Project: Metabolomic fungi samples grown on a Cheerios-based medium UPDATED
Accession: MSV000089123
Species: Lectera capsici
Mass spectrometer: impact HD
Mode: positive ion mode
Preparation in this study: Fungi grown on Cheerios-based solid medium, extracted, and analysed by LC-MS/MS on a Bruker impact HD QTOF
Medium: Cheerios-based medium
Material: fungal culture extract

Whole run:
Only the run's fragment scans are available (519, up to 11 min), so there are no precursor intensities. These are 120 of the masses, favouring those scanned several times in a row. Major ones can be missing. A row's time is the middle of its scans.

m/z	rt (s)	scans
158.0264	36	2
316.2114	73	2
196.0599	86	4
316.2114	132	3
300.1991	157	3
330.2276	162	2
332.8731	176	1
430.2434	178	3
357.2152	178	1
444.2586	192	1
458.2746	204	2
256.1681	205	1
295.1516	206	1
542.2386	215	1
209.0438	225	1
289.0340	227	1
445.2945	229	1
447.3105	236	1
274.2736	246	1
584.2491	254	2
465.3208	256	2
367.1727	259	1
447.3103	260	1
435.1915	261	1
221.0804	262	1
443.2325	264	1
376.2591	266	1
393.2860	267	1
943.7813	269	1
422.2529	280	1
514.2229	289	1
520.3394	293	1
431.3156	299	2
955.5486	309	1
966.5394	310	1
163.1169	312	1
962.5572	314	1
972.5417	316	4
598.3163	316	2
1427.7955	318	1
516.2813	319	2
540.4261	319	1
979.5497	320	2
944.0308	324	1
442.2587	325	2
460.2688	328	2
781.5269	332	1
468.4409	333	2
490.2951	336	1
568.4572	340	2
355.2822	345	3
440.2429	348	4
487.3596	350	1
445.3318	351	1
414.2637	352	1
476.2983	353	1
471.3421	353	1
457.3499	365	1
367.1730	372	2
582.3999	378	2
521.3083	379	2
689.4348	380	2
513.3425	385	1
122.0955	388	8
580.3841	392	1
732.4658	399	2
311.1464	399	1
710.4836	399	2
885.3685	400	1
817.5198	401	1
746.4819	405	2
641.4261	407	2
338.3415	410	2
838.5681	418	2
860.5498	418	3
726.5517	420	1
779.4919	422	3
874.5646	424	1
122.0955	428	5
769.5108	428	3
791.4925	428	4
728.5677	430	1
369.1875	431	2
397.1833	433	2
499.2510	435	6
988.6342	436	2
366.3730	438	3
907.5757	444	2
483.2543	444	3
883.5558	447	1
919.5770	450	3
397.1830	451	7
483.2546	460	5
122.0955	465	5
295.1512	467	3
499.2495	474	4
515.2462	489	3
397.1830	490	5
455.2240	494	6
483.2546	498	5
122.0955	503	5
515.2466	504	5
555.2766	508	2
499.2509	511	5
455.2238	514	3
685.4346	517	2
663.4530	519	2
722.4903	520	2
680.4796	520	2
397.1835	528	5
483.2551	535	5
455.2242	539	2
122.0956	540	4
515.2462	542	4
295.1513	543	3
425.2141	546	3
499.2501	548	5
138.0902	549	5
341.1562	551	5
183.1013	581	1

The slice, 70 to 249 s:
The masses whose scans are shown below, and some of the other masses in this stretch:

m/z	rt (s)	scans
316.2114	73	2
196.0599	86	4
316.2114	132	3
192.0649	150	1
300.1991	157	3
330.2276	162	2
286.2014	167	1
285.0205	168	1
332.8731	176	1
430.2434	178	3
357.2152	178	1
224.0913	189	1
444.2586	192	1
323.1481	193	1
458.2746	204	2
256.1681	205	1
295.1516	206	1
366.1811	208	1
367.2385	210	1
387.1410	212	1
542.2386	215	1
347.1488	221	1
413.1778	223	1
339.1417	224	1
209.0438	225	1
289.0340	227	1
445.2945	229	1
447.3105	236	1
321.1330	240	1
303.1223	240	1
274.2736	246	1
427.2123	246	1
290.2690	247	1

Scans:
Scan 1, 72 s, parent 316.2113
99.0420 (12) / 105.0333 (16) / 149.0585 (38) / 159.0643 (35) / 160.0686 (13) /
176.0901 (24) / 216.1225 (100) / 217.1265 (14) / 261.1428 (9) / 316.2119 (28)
Tentatively COC(=O)CCC(=O)OCCN1C(C)(C)CC(O)CC1(C)C or a related isomer (C16H29NO5, [M+H]+).
Ranked candidates for C16H29NO5 [M+H]+:
0.41 COC(=O)CCC(=O)OCCN1C(C)(C)CC(O)CC1(C)C
0.07 C=C(CC(=O)OC)OOCCN1C(C)(C)CC(O)CC1(C)C
0.05 COC(=O)CCC(=O)OCCN1C(C)(C)CCC(O)C1(C)C
0.47 not listed
Peaks:
105.0333 C7H5O+
149.0585 C9H9O2+
159.0643 C7H11O4+ loss of C9H19NO
176.0901 C7H14NO4+ loss of C9H16O
216.1225 C10H18NO4+ loss of C6H12O
316.2119 precursor

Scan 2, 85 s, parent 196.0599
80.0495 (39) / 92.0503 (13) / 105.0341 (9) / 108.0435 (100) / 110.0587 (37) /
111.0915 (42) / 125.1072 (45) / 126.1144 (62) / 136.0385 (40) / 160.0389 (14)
Ion C9H10NO4+, likely [M+H]+ of C9H9NO4; structure open.
Peaks:
80.0495 C5H6N+ loss of C4H4O4
105.0341 C7H5O+ loss of C2H5NO3
108.0435 C6H6NO+ loss of C3H4O3
110.0587 C6H8NO+ loss of C3H2O3
136.0385 C7H6NO2+ loss of C2H4O2
160.0389 C9H6NO2+ loss of 2 H2O

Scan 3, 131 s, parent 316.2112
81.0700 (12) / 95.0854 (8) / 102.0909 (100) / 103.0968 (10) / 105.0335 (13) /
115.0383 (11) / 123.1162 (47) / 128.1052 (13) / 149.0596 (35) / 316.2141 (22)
Ion C16H30NO5+, likely [M+H]+ of C16H29NO5; structure open. Class: Fatty Acyls.
Ranked candidates for C16H29NO5 [M+H]+:
0.21 COC(=O)CCC(=O)OCCN1C(C)(C)CC(O)CC1(C)C
0.06 COC(=O)CCC(=O)OC1CC(C)(C)N(CCO)C(C)(C)C1 (in silico)
0.73 not listed
Peaks:
81.0700 C6H9+
95.0854 C7H11+
102.0909 C5H12NO+
105.0335 C7H5O+
115.0383 C5H7O3+
123.1162 C9H15+ loss of C7H15NO5
128.1052 C7H14NO+ loss of C9H16O4
149.0596 C9H9O2+

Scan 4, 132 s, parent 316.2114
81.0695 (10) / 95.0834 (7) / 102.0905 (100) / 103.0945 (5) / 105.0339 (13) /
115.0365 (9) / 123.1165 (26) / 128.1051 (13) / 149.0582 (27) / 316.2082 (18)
Ion C16H30NO5+, likely [M+H]+ of C16H29NO5; structure open. Class: Fatty Acyls.
Ranked candidates for C16H29NO5 [M+H]+:
0.21 COC(=O)CCC(=O)OCCN1C(C)(C)CC(O)CC1(C)C
0.06 COC(=O)CCC(=O)OC1CC(C)(C)N(CCO)C(C)(C)C1 (in silico)
0.73 not listed
Peaks:
81.0695 C6H9+
102.0905 C5H12NO+
105.0339 C7H5O+
123.1165 C9H15+ loss of C7H15NO5
128.1051 C7H14NO+ loss of C9H16O4
149.0582 C9H9O2+
316.2082 precursor

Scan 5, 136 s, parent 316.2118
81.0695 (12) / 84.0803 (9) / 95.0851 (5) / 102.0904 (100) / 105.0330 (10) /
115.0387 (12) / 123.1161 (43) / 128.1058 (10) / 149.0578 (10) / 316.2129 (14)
Ion C16H30NO5+, likely [M+H]+ of C16H29NO5; structure open. Class: Fatty Acyls.
Ranked candidates for C16H29NO5 [M+H]+:
0.11 COC(=O)CCC(=O)OCCN1C(C)(C)CC(O)CC1(C)C
0.03 CC1(C)CC(OC(=O)CCCC(=O)O)CC(C)(C)N1CCO (in silico)
0.03 COC(=O)CCC(=O)OC1CC(C)(C)N(CCO)C(C)(C)C1 (in silico)
0.83 not listed
Peaks:
81.0695 C6H9+
84.0803 C5H10N+
95.0851 C7H11+
102.0904 C5H12NO+
105.0330 C7H5O+
115.0387 C5H7O3+
123.1161 C9H15+ loss of C7H15NO5
128.1058 C7H14NO+ loss of C9H16O4
149.0578 C9H9O2+
316.2129 precursor

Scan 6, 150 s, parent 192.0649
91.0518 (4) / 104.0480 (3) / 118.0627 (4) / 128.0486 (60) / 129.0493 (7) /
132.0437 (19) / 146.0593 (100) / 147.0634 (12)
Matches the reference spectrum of (2-oxo-2,3-dihydro-1H-indol-3-yl)acetic acid. Formula C10H9NO3, ion [M+H]+, structure O=C(O)CC1C(O)=Nc2ccccc21. Alternative with the same formula: 2-oxo-1,2,3,4-tetrahydroquinoline-4-carboxylic acid (O=C1CC(C(=O)O)c2ccccc2N1). Compound class: Indoles and derivatives.
Peaks:
104.0480 C7H6N+ loss of C3H4O3
128.0486 C9H6N+ loss of CH2O2 + H2O
132.0437 C8H6NO+ loss of C2H4O2
146.0593 C9H8NO+ loss of CH2O2

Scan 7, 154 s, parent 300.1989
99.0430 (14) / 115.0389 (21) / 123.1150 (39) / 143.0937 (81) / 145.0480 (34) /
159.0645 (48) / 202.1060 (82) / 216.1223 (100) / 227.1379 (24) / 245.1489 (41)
Formula: undetermined. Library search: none.

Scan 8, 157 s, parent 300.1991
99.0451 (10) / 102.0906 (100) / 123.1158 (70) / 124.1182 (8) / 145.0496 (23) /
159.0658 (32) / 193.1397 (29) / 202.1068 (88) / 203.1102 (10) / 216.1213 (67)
Likely magnesium adduct ion: MgC12H31NO4Na+.

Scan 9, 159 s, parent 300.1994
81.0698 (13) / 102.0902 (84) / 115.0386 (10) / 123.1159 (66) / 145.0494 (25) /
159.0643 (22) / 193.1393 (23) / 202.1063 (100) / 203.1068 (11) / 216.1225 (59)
Likely magnesium adduct ion: MgC12H31NO4Na+.

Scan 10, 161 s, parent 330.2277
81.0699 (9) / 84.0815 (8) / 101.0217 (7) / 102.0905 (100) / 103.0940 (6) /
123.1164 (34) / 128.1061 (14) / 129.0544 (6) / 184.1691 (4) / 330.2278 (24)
Ion C17H32NO5+, likely [M+H]+ of C17H31NO5; structure open. Class: Fatty Acyls.
Ranked candidates for C17H31NO5 [M+H]+:
0.20 CCOC(=O)CCC(=O)OC1CC(C)(C)N(CCO)C(C)(C)C1 (in silico)
0.03 CCOC(=O)CCC(=O)OC(C)N1C(C)(C)CC(O)CC1(C)C
0.77 not listed
Peaks:
81.0699 C6H9+
84.0815 C5H10N+
101.0217 C4H5O3+
102.0905 C5H12NO+
123.1164 C9H15+
128.1061 C7H14NO+
129.0544 C6H9O3+
330.2278 precursor

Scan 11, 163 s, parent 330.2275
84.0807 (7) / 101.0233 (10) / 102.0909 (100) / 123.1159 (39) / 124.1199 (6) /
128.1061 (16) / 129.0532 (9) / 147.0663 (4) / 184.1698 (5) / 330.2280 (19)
Ion C17H32NO5+, likely [M+H]+ of C17H31NO5; structure open. Class: Fatty Acyls.
Ranked candidates for C17H31NO5 [M+H]+:
0.20 CCOC(=O)CCC(=O)OC1CC(C)(C)N(CCO)C(C)(C)C1 (in silico)
0.03 CCOC(=O)CCC(=O)OC(C)N1C(C)(C)CC(O)CC1(C)C
0.77 not listed
Peaks:
84.0807 C5H10N+
101.0233 C4H5O3+
102.0909 C5H12NO+
123.1159 C9H15+
128.1061 C7H14NO+
129.0532 C6H9O3+
184.1698 C11H22NO+ loss of C6H10O4
330.2280 precursor

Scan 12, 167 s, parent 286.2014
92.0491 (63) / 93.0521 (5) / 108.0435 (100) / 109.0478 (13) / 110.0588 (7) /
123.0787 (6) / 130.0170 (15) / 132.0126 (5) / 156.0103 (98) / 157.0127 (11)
Best ion formula, uncertain: C15H28NO4+. A better scan would help confirm this.
Peaks:
92.0491 C6H6N+
108.0435 C6H6NO+
110.0588 C6H8NO+ loss of C9H20O3

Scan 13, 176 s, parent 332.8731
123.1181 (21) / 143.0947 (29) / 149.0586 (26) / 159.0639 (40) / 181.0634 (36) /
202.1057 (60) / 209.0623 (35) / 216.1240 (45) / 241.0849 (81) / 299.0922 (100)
Formula: undetermined. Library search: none.

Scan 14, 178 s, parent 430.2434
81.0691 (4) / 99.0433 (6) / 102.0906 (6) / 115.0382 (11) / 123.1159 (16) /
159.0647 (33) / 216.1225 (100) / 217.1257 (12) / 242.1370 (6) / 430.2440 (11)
[M+H]+ of C21H35NO8, probably COC(=O)CCC(=O)OCCN1C(C)(C)CC(OC(=O)CCC(=O)OC)CC1(C)C. Class: Carboxylic acids and derivatives.
Ranked candidates for C21H35NO8 [M+H]+:
0.78 COC(=O)CCC(=O)OCCN1C(C)(C)CC(OC(=O)CCC(=O)OC)CC1(C)C
0.22 not listed
Peaks:
99.0433 C5H7O2+
102.0906 C5H12NO+
115.0382 C5H7O3+ from *C(=O)CCC(=O)OC
123.1159 C9H15+
159.0647 C7H11O4+ from *CCOC(=O)CCC(=O)OC
216.1225 C10H18NO4+
242.1370 C12H20NO4+ loss of C9H16O4
430.2440 precursor

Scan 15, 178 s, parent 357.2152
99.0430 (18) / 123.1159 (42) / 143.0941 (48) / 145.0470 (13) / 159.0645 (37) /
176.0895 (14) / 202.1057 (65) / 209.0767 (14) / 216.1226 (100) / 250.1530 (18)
Likely magnesium adduct ion: MgC17H34N2O2Cl+.

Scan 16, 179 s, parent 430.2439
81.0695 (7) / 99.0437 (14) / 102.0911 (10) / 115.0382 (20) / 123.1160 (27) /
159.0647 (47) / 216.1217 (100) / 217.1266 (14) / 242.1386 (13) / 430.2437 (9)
[M+H]+ of C21H35NO8, probably COC(=O)CCC(=O)OCCN1C(C)(C)CC(OC(=O)CCC(=O)OC)CC1(C)C. Class: Carboxylic acids and derivatives.
Ranked candidates for C21H35NO8 [M+H]+:
0.77 COC(=O)CCC(=O)OCCN1C(C)(C)CC(OC(=O)CCC(=O)OC)CC1(C)C
0.23 not listed
Peaks:
81.0695 C6H9+
99.0437 C5H7O2+
102.0911 C5H12NO+
115.0382 C5H7O3+ from *C(=O)CCC(=O)OC
123.1160 C9H15+
159.0647 C7H11O4+ from *CCOC(=O)CCC(=O)OC
216.1217 C10H18NO4+
242.1386 C12H20NO4+ loss of C9H16O4
430.2437 precursor

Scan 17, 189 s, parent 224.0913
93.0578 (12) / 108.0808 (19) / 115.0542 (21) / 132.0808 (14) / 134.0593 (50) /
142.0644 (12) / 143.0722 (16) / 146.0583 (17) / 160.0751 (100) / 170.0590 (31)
Ion C11H14NO4+, likely [M+H]+ of C11H13NO4; structure open.
Peaks:
93.0578 C6H7N+•
108.0808 C7H10N+ loss of C4H4O4
115.0542 C9H7+ loss of C2H7NO4
132.0808 C9H10N+ loss of C2H4O4
134.0593 C8H8NO+ loss of C3H6O3
142.0644 C10H8N+
143.0722 C10H9N+•
146.0583 C9H8NO+ loss of C2H6O3
160.0751 C10H10NO+ loss of CH2O2 + H2O
170.0590 C11H8NO+ loss of 3 H2O

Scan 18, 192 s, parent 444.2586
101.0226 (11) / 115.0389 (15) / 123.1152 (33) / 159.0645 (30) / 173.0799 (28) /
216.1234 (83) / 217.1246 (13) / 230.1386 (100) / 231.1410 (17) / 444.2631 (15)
Best ion formula, uncertain: C22H38NO8+.
Ranked candidates for C22H37NO8 [M+H]+:
0.12 CCOC(=O)CCC(=O)OCCN1C(C)(C)CC(OC(=O)CCC(=O)OC)CC1(C)C (in silico)
0.88 not listed
Peaks:
101.0226 C4H5O3+
115.0389 C5H7O3+
123.1152 C9H15+
159.0645 C7H11O4+
173.0799 C8H13O4+
216.1234 C10H18NO4+
230.1386 C11H20NO4+

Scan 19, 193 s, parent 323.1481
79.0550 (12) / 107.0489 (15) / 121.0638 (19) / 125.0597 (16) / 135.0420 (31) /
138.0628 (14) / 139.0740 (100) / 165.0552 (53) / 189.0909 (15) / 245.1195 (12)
Ion C17H23O6+, likely [M+H]+ of C17H22O6; structure open. Class: Benzene and substituted derivatives.
Ranked candidates for C17H22O6 [M+H]+:
0.46 COC1(C)C(O)C(=O)C(C)=C(Oc2cc(C)cc(O)c2C)C1O
0.04 Aculeatusquinone C, COC1(C)C(O)C(O)=C(C)C(=O)C1Oc1cc(C)cc(O)c1C
0.50 not listed
Peaks:
79.0550 C6H7+
107.0489 C7H7O+
121.0638 C8H9O+
125.0597 C7H9O2+ loss of C10H14O4
135.0420 C8H7O2+ loss of C9H16O4
139.0740 C8H11O2+ loss of C9H12O4
189.0909 C12H13O2+ loss of C5H10O4

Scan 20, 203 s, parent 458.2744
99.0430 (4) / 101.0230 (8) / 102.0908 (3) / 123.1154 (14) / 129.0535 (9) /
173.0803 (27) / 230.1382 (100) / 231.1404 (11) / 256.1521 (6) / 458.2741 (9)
Ion C23H40NO8+, likely [M+H]+ of C23H39NO8; structure open. Class: Carboxylic acids and derivatives.
Ranked candidates for C23H39NO8 [M+H]+:
0.22 CCOC(=O)CCC(=O)OCCN1C(C)(C)CC(OC(=O)CCC(=O)OCC)CC1(C)C (in silico)
0.78 not listed
Peaks:
99.0430 C5H7O2+
101.0230 C4H5O3+
123.1154 C9H15+
129.0535 C6H9O3+
173.0803 C8H13O4+
230.1382 C11H20NO4+
256.1521 C13H22NO4+
458.2741 precursor

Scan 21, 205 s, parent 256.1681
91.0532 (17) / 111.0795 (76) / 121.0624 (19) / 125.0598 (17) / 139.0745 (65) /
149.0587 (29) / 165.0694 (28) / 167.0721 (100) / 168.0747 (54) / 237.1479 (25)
Best ion formula, uncertain: C17H22NO+. A better scan would help confirm this. Some main peaks are unassigned, so the spectrum may be mixed.

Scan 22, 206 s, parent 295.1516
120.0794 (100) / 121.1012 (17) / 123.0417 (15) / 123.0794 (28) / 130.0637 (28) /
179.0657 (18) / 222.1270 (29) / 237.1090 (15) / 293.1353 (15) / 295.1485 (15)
Small ions: 121.1012 C9H13+. Formula: undetermined. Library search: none.

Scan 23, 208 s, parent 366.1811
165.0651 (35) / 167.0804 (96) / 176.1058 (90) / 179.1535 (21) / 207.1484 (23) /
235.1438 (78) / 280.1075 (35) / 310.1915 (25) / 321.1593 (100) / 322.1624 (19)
[M+H]+ of Brevianamide A (C21H23N3O3); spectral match. CC1(C)C2CC34CCCN3C(=O)C2(CC12Nc1ccccc1C2=O)NC4=O Stereochemistry is not determined. Belongs to Azaspirodecane derivatives.
Peaks:
165.0651 C8H9N2O2+
167.0804 C8H11N2O2+ loss of C13H13NO
176.1058 C11H14NO+ loss of C10H10N2O2
179.1535 C11H19N2+ loss of C10H5NO3
207.1484 C12H19N2O+ loss of C9H5NO2
235.1438 C13H19N2O2+ loss of C8H5NO
280.1075 C16H14N3O2+ loss of C5H10O
310.1915 C19H24N3O+ loss of C2O2
321.1593 C20H21N2O2+ loss of CH3NO

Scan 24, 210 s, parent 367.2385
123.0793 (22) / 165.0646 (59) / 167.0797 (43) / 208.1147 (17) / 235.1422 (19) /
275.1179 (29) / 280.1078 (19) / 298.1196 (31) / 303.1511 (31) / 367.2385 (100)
Tentatively Fumigaclavine C, C=CC(C)(C)c1[nH]c2cccc3c2c1CC1C3C(OC(C)=O)C(C)CN1C or a related isomer (C23H30N2O2, [M+H]+).

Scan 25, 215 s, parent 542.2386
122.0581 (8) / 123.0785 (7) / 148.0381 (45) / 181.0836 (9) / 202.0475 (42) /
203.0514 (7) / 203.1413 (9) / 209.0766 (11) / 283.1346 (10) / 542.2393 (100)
Tentatively 7-deacetylpyripyropene A, CC(=O)OCC1(C)C(OC(C)=O)CCC2(C)C1CC(O)C1(C)Oc3cc(-c4cccnc4)oc(=O)c3C(O)C21 (C29H35NO9, [M+H]+). Class: Steroids and steroid derivatives.
Ranked candidates for C29H35NO9 [M+H]+:
0.55 7-deacetylpyripyropene A, CC(=O)OCC1(C)C(OC(C)=O)CCC2(C)C1CC(O)C1(C)Oc3cc(-c4cccnc4)oc(=O)c3C(O)C21
0.24 1-deacetylpyripyropene A, CC(=O)OCC1(C)C(O)CCC2(C)C1CC(OC(C)=O)C1(C)Oc3cc(-c4cccnc4)oc(=O)c3C(O)C21
0.08 11-deacetyl pyripyropene A, CC(=O)OC1CCC2(C)C(CC(OC(C)=O)C3(C)Oc4cc(-c5cccnc5)oc(=O)c4C(O)C23)C1(C)CO
0.13 not listed
Peaks:
122.0581 C7H8NO+
148.0381 C8H6NO2+
202.0475 C11H8NO3+
203.1413 C14H19O+
283.1346 C21H17N+•
542.2393 precursor

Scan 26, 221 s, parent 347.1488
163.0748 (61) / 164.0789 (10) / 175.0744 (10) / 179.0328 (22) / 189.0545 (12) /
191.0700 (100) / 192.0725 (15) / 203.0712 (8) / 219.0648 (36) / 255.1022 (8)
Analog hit: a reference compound | COc1cc(O)c2c(c1)C=CCC(=O)C(O)C(O)CCCC(C)OC2=O | [M+H]+ | delta -18.0106 | -H2O. Ion formula C19H23O6+. The link is tentative.
Peaks:
163.0748 C10H11O2+ loss of C9H12O4
175.0744 C11H11O2+ loss of C8H12O4
179.0328 C9H7O4+ loss of C10H16O2
189.0545 C11H9O3+ loss of C8H14O3
191.0700 C11H11O3+ loss of C8H12O3
219.0648 C12H11O4+ loss of C7H12O2

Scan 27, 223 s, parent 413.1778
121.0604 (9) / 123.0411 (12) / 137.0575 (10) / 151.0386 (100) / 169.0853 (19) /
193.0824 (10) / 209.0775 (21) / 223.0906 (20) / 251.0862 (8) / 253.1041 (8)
Best ion formula, uncertain: C20H29O9+. A better scan would help confirm this.
Peaks:
151.0386 C8H7O3+
169.0853 C9H13O3+
253.1041 C13H17O5+ loss of C7H12O4

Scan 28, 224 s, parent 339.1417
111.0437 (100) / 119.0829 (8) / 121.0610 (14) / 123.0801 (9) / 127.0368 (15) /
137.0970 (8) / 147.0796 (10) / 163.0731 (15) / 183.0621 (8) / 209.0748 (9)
Tentative formulas, best first: C15H24NaO7+, score 0.17. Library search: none.

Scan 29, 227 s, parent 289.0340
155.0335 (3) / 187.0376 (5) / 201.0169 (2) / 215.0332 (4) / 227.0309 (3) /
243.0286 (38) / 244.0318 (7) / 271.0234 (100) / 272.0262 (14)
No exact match. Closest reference: Endocrocin, Cc1cc2c(c(O)c1C(=O)O)C(=O)c1c(O)cc(O)cc1C2=O ([M+H]+ 315.0499), shifted by -26.0157 (-C2H2). Likely C14H8O7, observed as [M+H]+. The formula is firmer than the structure.
Peaks:
187.0376 C11H7O3+ loss of C3H2O4
215.0332 C12H7O4+ loss of C2H2O3
227.0309 C13H7O4+ loss of CH2O3
243.0286 C13H7O5+ loss of CH2O2

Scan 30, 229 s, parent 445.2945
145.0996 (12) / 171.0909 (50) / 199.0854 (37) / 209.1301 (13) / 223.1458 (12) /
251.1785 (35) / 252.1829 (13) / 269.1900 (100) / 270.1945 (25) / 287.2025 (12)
Best ion formula, uncertain: C27H41O5+.
Peaks:
145.0996 C11H13+
209.1301 C16H17+
223.1458 C17H19+
251.1785 C19H23+ loss of C8H18O5
269.1900 C19H25O+ loss of C8H16O4

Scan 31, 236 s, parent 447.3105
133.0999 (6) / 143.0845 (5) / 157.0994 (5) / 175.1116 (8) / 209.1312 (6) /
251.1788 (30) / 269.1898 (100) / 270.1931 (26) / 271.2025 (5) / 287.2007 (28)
Ion C27H43O5+, likely [M+H]+ of C27H42O5; structure open. Class: Steroids and steroid derivatives.
Peaks:
133.0999 C10H13+
143.0845 C11H11+
157.0994 C12H13+
175.1116 C12H15O+
209.1312 C16H17+
269.1898 C19H25O+ loss of C8H18O4
271.2025 C19H27O+ loss of C8H16O4
287.2007 C19H27O2+ loss of C8H16O3

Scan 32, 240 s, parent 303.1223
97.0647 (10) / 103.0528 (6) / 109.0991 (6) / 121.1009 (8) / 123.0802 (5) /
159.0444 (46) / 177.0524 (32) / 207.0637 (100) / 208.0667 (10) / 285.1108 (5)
[M+H-H2O]+ of C17H20O6, probably mycophenolic acid, COc1c(C)c2c(c(O)c1CC=C(C)CCC(=O)O)C(=O)OC2. Class: Isocoumarans.
Ranked candidates for C17H20O6 [M+H-H2O]+:
0.84 mycophenolic acid, COc1c(C)c2c(c(O)c1CC=C(C)CCC(=O)O)C(=O)OC2
0.03 COc1c(C)c2c(c(O)c1CC=C(C)CCC(=O)O)CC(=O)O2
0.13 not listed
Peaks:
97.0647 C6H9O+
103.0528 C8H7+
121.1009 C9H13+ loss of C8H6O5
177.0524 C10H9O3+ loss of C7H10O2
207.0637 C11H11O4+ from *Cc1c(O)c2c(c(C)c1OC)COC2=O
285.1108 C17H17O4+ loss of H2O

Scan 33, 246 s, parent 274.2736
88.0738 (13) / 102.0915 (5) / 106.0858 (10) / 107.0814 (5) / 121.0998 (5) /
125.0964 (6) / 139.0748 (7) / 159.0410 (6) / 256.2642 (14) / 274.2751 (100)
Small ions: 106.0858 C4H12NO2+, 102.0915 C5H12NO+. Formula: undetermined. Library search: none.

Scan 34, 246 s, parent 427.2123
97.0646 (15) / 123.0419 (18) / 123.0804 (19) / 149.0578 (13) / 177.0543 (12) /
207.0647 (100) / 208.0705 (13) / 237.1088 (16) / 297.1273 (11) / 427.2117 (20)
Best ion formula, uncertain: C25H31O6+.
Peaks:
97.0646 C6H9O+
149.0578 C9H9O2+
177.0543 C10H9O3+
207.0647 C11H11O4+
297.1273 C22H17O+
427.2117 precursor

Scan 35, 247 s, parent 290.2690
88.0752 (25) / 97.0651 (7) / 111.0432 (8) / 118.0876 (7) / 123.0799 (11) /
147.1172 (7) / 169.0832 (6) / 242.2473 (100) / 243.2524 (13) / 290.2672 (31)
Ion C16H36NO3+, likely [M+H]+ of C16H35NO3; structure open. Class: Organonitrogen compounds.
Ranked candidates for C16H35NO3 [M+H]+:
0.46 N,N-bis(2-hydroxyethyl)dodecan-1-amine oxide, CCCCCCCCCCCC[N+]([O-])(CCO)CCO
0.54 not listed
Peaks:
88.0752 C4H10NO+
97.0651 C6H9O+
147.1172 C11H15+
242.2473 C15H32NO+ loss of CH4O2
290.2672 precursor

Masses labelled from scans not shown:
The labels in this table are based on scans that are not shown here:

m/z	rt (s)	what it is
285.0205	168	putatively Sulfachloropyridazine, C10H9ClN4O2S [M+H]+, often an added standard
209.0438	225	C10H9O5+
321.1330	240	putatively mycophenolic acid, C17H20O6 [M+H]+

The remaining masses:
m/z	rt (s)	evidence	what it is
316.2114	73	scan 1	tentatively COC(=O)CCC(=O)OCCN1C(C)(C)CC(O)CC1(C)C or an isomer, C16H29NO5 [M+H]+, usually a lab contaminant
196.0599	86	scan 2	probably C9H9NO4 [M+H]+
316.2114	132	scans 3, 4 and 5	probably C16H29NO5 [M+H]+
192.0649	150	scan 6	putatively (2-oxo-2,3-dihydro-1H-indol-3-yl)acetic acid or an isomer, C10H9NO3 [M+H]+
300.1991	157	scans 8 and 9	probably a magnesium adduct ion
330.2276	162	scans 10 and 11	probably C17H31NO5 [M+H]+
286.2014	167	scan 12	tentatively C15H28NO4+
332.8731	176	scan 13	unknown
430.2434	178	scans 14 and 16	likely COC(=O)CCC(=O)OCCN1C(C)(C)CC(OC(=O)CCC(=O)OC)CC1(C)C, C21H35NO8 [M+H]+, usually a lab contaminant
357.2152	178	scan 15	probably a magnesium adduct ion
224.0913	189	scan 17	probably C11H13NO4 [M+H]+
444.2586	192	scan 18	tentatively C22H38NO8+
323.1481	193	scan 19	probably C17H22O6 [M+H]+
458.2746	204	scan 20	probably C23H39NO8 [M+H]+
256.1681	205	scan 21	tentatively C17H22NO+ (the spectrum may be mixed)
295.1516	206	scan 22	unknown
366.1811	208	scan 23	putatively Brevianamide A, C21H23N3O3 [M+H]+
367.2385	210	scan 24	tentatively Fumigaclavine C or an isomer, C23H30N2O2 [M+H]+
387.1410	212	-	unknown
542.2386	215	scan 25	tentatively 7-deacetylpyripyropene A, C29H35NO9 [M+H]+
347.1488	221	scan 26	C19H23O6+
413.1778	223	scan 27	tentatively C20H29O9+
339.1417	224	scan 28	unknown
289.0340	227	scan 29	probably C14H8O7 [M+H]+
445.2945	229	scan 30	tentatively C27H41O5+
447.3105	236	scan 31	probably C27H42O5 [M+H]+
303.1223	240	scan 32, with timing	probably [M+H-H2O]+ of the molecule that gives 321.1330 (putatively mycophenolic acid)
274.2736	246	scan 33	unknown
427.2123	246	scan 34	tentatively C25H31O6+
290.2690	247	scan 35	probably C16H35NO3 [M+H]+

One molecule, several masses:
- At 240 s, 2 masses probably come from one molecule, putatively mycophenolic acid (C17H20O6): 321.1330 [M+H]+ and 303.1223 [M+H-H2O]+.